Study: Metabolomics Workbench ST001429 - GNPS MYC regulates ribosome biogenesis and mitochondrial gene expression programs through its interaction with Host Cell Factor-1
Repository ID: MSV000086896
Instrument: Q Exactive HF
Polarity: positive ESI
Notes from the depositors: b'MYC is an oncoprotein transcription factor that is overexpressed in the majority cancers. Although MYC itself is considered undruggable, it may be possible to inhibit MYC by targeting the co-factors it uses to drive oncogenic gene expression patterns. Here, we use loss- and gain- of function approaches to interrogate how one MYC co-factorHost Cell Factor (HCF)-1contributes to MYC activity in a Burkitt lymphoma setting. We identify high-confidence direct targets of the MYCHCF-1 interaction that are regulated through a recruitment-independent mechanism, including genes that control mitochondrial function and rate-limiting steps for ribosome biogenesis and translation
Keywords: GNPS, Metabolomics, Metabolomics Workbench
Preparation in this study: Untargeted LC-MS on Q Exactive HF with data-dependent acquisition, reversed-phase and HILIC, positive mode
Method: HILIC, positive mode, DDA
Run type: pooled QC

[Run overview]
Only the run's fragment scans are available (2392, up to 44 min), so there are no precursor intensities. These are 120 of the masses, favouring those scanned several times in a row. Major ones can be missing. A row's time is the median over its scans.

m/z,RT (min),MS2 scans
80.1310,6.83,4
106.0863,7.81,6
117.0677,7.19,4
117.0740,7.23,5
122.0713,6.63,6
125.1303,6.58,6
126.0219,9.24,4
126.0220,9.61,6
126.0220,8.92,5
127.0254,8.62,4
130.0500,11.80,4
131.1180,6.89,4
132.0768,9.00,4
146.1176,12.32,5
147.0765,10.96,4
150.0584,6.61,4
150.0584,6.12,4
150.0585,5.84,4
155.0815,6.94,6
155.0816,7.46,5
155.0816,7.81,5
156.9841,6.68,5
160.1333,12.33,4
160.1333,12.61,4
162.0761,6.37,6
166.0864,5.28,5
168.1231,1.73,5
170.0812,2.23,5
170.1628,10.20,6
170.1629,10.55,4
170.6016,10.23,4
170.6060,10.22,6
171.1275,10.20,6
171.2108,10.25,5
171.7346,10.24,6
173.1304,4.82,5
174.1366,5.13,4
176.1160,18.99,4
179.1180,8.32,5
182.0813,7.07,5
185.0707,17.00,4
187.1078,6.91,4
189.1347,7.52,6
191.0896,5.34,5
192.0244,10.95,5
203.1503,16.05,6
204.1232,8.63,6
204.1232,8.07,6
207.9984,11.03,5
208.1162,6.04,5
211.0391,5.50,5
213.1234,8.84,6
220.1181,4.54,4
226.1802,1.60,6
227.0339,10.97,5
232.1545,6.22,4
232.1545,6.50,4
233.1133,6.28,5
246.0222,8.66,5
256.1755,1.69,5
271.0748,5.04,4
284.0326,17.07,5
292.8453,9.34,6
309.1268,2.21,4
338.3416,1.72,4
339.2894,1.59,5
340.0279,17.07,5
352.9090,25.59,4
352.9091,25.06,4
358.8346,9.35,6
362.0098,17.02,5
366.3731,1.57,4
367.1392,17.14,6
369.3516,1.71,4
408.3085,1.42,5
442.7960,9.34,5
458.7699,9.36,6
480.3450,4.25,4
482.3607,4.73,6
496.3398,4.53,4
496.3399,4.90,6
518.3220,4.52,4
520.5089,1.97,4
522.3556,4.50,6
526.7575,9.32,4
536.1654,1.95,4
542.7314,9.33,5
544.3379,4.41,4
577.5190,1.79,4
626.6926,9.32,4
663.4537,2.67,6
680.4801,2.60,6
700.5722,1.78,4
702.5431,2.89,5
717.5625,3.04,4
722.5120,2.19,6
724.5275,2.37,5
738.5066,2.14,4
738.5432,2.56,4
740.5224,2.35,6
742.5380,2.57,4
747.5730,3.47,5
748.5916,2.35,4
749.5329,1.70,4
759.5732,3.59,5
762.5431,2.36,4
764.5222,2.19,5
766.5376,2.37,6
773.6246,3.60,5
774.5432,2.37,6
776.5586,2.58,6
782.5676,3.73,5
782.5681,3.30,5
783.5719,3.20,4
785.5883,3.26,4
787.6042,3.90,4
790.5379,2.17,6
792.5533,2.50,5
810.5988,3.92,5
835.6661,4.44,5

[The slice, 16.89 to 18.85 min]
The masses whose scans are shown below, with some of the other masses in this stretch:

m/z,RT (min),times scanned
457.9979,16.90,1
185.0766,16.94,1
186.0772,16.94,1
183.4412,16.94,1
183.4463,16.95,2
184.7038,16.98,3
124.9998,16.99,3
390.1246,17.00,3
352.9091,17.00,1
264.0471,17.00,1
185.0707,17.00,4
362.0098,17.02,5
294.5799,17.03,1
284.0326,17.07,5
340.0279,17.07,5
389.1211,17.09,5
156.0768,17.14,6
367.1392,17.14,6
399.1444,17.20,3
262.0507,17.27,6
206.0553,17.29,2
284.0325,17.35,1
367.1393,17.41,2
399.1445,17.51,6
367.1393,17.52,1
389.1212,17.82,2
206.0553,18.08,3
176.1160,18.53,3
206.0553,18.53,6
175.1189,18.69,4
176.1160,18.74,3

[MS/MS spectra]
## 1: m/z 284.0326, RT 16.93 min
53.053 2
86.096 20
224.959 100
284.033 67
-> Mass differences fit C3H9N to 224.959. Best ion formula, uncertain: C9H13ClN3NaO2P+. A better scan would help confirm this. Confidence 0.77.

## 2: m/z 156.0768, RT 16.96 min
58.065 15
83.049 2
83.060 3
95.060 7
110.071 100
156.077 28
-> histidine, NC(Cc1c[nH]cn1)C(=O)O; C6H9N3O2, [M+H]+. No standard was run. Confidence 0.90. Likely class: Carboxylic acids and derivatives.
Candidates for C6H9N3O2 [M+H]+, with the chance of each: histidine, NC(Cc1c[nH]cn1)C(=O)O: 90%; not listed: 10%

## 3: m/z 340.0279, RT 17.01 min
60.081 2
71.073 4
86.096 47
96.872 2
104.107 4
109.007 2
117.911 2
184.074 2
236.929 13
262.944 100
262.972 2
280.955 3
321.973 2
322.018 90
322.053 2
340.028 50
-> Mass differences fit H2O to 322.018. Fragments with one fitting formula: 86.096 C5H12N+. Formula: undetermined. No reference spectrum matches.

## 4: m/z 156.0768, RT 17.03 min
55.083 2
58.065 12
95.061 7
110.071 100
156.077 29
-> Fragment formulas: 110.071 C5H8N3+, 95.061 C5H7N2+, 58.065 C3H8N+. histidine, NC(Cc1c[nH]cn1)C(=O)O; C6H9N3O2, [M+H]+. No standard was run. Confidence 0.90.
Candidates for C6H9N3O2 [M+H]+, with the chance of each: histidine, NC(Cc1c[nH]cn1)C(=O)O: 90%; not listed: 10%

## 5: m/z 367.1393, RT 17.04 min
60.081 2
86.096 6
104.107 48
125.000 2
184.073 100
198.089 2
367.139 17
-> The ion is C10H29N2O8P2+. This ion alone may not settle the call. Confidence 0.93.

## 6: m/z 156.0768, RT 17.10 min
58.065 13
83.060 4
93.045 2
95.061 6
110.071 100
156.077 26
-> Peaks explained: 110.071 C5H8N3+, 58.065 C3H8N+. histidine, NC(Cc1c[nH]cn1)C(=O)O; C6H9N3O2, [M+H]+. No standard was run. Confidence 0.90. Likely class: Carboxylic acids and derivatives.
Candidates for C6H9N3O2 [M+H]+, with the chance of each: histidine, NC(Cc1c[nH]cn1)C(=O)O: 90%; not listed: 10%

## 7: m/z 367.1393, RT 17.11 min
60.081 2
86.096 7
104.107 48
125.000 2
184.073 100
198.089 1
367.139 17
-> The ion is C10H29N2O8P2+. This ion alone may not settle the call. Confidence 0.93.

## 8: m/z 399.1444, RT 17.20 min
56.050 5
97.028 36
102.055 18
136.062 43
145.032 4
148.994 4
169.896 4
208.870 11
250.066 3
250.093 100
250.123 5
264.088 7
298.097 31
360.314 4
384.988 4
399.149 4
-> Fragment formulas: 250.093 C10H12N5O3+, 136.062 C5H6N5+. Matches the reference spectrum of S-adenosyl-L-methionine. Formula C15H22N6O5S, ion [M+H]+, structure C[S+](CCC(N)C(=O)[O-])CC1OC(n2cnc3c(N)ncnc32)C(O)C1O. A positional isomer or stereoisomer could give the same spectrum. Compound class: 5-deoxyribonucleosides.

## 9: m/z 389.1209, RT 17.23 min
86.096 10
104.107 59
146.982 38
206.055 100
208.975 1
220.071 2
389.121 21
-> [2M+Na]+ of C5H14NO4P, probably Phosphocholine, C[N+](C)(C)CCOP(=O)([O-])O. Confidence 0.82. Likely class: Organic phosphoric acids and derivatives. This ion alone may not settle the call.

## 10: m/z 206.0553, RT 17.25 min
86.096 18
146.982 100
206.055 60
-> Mass differences fit C3H9N to 146.982. [M+Na]+ of C5H14NO4P; best candidate, uncertain: Phosphocholine, C[N+](C)(C)CCOP(=O)([O-])O. Confidence 0.57. Likely class: Organic phosphoric acids and derivatives.
Candidates for C5H14NO4P [M+Na]+, with the chance of each: Phosphocholine, C[N+](C)(C)CCOP(=O)([O-])O: 57%; not listed: 43%

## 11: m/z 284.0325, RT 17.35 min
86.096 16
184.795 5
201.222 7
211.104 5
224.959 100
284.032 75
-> Mass differences fit C3H9N to 224.959. Formula: undetermined. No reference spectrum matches.

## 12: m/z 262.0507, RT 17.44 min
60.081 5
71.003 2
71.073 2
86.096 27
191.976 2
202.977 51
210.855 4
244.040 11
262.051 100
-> Mass differences fit H2O to 244.040, C3H9N to 202.977. Candidate ion formulas, none certain: C10H14Cl2N3O+, score 0.57; C9H14ClN3O2P+, score 0.17; C11H13NNaO3S+, score 0.11. Top candidate: [M+H]+ of C10H13Cl2N3O. Assuming C10H14Cl2N3O+: assigned ions: 202.977 C7H5Cl2N2O+, 86.096 C5H12N+. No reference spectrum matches.

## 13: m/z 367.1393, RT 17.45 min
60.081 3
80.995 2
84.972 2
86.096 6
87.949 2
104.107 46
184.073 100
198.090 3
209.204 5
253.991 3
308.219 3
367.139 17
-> Best ion formula, uncertain: C10H29N2O8P2+. This ion alone may not settle the call. Confidence 0.85.

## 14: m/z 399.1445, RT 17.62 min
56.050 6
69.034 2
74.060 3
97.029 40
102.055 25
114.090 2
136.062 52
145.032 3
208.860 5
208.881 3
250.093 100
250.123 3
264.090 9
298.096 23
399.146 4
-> Assigned product ions: 250.093 C10H12N5O3+, 136.062 C5H6N5+, 97.029 C5H5O2+. C15H22N6O5S, seen as [M+H]+. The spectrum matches S-adenosyl-L-methionine, C[S+](CCC(N)C(=O)[O-])CC1OC(n2cnc3c(N)ncnc32)C(O)C1O (MSI level 2). (Nucleosides, nucleotides, and analogues / 5-deoxyribonucleosides)

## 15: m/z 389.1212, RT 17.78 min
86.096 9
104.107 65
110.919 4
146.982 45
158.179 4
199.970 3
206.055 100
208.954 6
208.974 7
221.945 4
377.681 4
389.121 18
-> [2M+Na]+ of C5H14NO4P, probably Phosphocholine, C[N+](C)(C)CCOP(=O)([O-])O. This ion alone may not settle the call. Confidence 0.79.

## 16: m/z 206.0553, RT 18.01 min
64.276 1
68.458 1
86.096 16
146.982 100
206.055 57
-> Mass differences fit C3H9N to 146.982. Fragments: 146.982 C2H5NaO4P+, 86.096 C5H12N+. [M+Na]+ of C5H14NO4P; best candidate, uncertain: Phosphocholine, C[N+](C)(C)CCOP(=O)([O-])O. Confidence 0.57. Likely class: Organic phosphoric acids and derivatives.
Candidates for C5H14NO4P [M+Na]+, with the chance of each: Phosphocholine, C[N+](C)(C)CCOP(=O)([O-])O: 57%; not listed: 43%

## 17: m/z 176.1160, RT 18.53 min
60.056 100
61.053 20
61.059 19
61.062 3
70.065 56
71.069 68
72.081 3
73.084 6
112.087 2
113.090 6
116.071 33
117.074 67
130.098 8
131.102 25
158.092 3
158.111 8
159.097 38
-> Fragments with one fitting formula: 130.098 C5H12N3O+, 116.071 C5H10NO2+, 70.065 C4H8N+. Formula: undetermined. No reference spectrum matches.

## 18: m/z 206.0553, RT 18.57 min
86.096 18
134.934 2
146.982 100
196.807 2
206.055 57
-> Mass differences fit C3H9N to 146.982. Assigned product ions: 146.982 C2H5NaO4P+, 86.096 C5H12N+. [M+Na]+ of C5H14NO4P; best candidate, uncertain: Phosphocholine, C[N+](C)(C)CCOP(=O)([O-])O. Confidence 0.68. Likely class: Organic phosphonic acids and derivatives.
Candidates for C5H14NO4P [M+Na]+, with the chance of each: Phosphocholine, C[N+](C)(C)CCOP(=O)([O-])O: 68%; not listed: 32%

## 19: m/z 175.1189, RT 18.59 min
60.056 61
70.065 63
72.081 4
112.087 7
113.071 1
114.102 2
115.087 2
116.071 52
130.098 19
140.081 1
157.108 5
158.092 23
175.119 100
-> Fragments: 158.092 C6H12N3O2+, 157.108 C6H13N4O+, 130.098 C5H12N3O+, 116.071 C5H10NO2+, 112.087 C5H10N3+, 70.065 C4H8N+. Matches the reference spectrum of Arginine. Formula C6H14N4O2, ion [M+H]+, structure C(N)(CCCNC(=N)N)C(=O)O. Isomers are not excluded. (Organic acids and derivatives > Carboxylic acids and derivatives)

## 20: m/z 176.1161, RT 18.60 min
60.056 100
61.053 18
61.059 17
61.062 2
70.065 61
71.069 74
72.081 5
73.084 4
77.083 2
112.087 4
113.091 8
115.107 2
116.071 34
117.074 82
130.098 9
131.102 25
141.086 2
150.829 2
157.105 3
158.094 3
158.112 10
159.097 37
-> Fragments with one fitting formula: 130.098 C5H12N3O+, 116.071 C5H10NO2+, 72.081 C4H10N+, 70.065 C4H8N+. Formula: undetermined. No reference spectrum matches.

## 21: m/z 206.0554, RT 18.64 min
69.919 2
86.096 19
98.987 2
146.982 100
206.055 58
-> Mass differences fit C3H9N to 146.982. Fragments: 146.982 C2H5NaO4P+, 86.096 C5H12N+. [M+Na]+ of C5H14NO4P; best candidate, uncertain: Phosphocholine, C[N+](C)(C)CCOP(=O)([O-])O. Confidence 0.66. Likely class: Organic phosphonic acids and derivatives.
Candidates for C5H14NO4P [M+Na]+, with the chance of each: Phosphocholine, C[N+](C)(C)CCOP(=O)([O-])O: 66%; not listed: 34%

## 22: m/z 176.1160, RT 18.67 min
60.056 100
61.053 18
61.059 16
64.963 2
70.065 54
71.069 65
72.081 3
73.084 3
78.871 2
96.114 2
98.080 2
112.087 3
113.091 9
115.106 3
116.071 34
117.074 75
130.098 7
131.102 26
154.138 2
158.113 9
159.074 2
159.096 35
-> Fragments with one fitting formula: 116.071 C5H10NO2+, 70.065 C4H8N+. Formula: undetermined. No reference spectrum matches.

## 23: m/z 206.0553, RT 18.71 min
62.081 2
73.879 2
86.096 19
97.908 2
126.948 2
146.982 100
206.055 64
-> Mass differences fit C3H9N to 146.982. Peaks explained: 146.982 C2H5NaO4P+, 86.096 C5H12N+. [M+Na]+ of C5H14NO4P; best candidate, uncertain: Phosphocholine, C[N+](C)(C)CCOP(=O)([O-])O. Confidence 0.62.
Candidates for C5H14NO4P [M+Na]+, with the chance of each: Phosphocholine, C[N+](C)(C)CCOP(=O)([O-])O: 62%; [(1R)-1-hydroxy-2-(trimethylamino)ethyl]phosphonate, C[N+](C)(C)CC(O)P(=O)([O-])O: 3%; not listed: 35%

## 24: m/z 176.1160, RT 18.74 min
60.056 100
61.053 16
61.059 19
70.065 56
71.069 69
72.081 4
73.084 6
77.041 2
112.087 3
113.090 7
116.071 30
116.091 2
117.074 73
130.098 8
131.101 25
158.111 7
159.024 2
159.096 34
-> Fragments with one fitting formula: 130.098 C5H12N3O+, 116.071 C5H10NO2+, 70.065 C4H8N+. Formula: undetermined. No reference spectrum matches.

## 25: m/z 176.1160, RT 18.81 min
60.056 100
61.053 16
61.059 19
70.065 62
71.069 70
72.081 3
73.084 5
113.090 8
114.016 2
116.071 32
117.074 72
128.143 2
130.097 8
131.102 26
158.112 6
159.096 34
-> Fragments with one fitting formula: 130.097 C5H12N3O+, 116.071 C5H10NO2+, 70.065 C4H8N+. Formula: undetermined. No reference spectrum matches.

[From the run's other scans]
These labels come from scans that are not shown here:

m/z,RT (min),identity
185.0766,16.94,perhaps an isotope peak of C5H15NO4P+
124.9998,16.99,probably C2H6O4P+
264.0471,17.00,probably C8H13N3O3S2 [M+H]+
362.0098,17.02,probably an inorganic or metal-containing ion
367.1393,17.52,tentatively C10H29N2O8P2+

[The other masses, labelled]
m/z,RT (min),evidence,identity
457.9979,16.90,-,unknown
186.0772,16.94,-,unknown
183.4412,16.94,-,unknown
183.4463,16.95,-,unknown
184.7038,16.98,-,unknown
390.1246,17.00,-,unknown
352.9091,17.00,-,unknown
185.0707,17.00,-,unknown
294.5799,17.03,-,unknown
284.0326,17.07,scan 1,tentatively C9H13ClN3NaO2P+
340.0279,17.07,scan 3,unknown
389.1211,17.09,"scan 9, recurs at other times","likely Phosphocholine, C5H14NO4P [2M+Na]+ (perhaps background, or a peak's tail)"
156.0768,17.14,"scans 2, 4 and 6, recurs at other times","histidine, C6H9N3O2 [M+H]+ (perhaps background, or a peak's tail)"
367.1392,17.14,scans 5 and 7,probably C10H29N2O8P2+
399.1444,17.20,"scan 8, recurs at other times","putatively S-adenosyl-L-methionine, C15H22N6O5S [M+H]+ (perhaps background, or a peak's tail)"
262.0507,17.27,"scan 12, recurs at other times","unknown (perhaps background, or a peak's tail)"
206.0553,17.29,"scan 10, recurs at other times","tentatively Phosphocholine, C5H14NO4P [M+Na]+ (perhaps background, or a peak's tail)"
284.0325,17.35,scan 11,unknown
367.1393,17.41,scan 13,tentatively C10H29N2O8P2+
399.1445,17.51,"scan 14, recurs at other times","putatively S-adenosyl-L-methionine, C15H22N6O5S [M+H]+ (perhaps background, or a peak's tail)"
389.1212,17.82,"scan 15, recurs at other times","likely Phosphocholine, C5H14NO4P [2M+Na]+ (perhaps background, or a peak's tail)"
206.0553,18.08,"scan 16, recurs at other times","tentatively Phosphocholine, C5H14NO4P [M+Na]+ (perhaps background, or a peak's tail)"
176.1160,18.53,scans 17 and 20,unknown
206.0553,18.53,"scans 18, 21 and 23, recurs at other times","tentatively Phosphocholine, C5H14NO4P [M+Na]+ (perhaps background, or a peak's tail)"
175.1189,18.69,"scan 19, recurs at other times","putatively Arginine, C6H14N4O2 [M+H]+ (perhaps background, or a peak's tail)"
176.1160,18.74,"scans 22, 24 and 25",unknown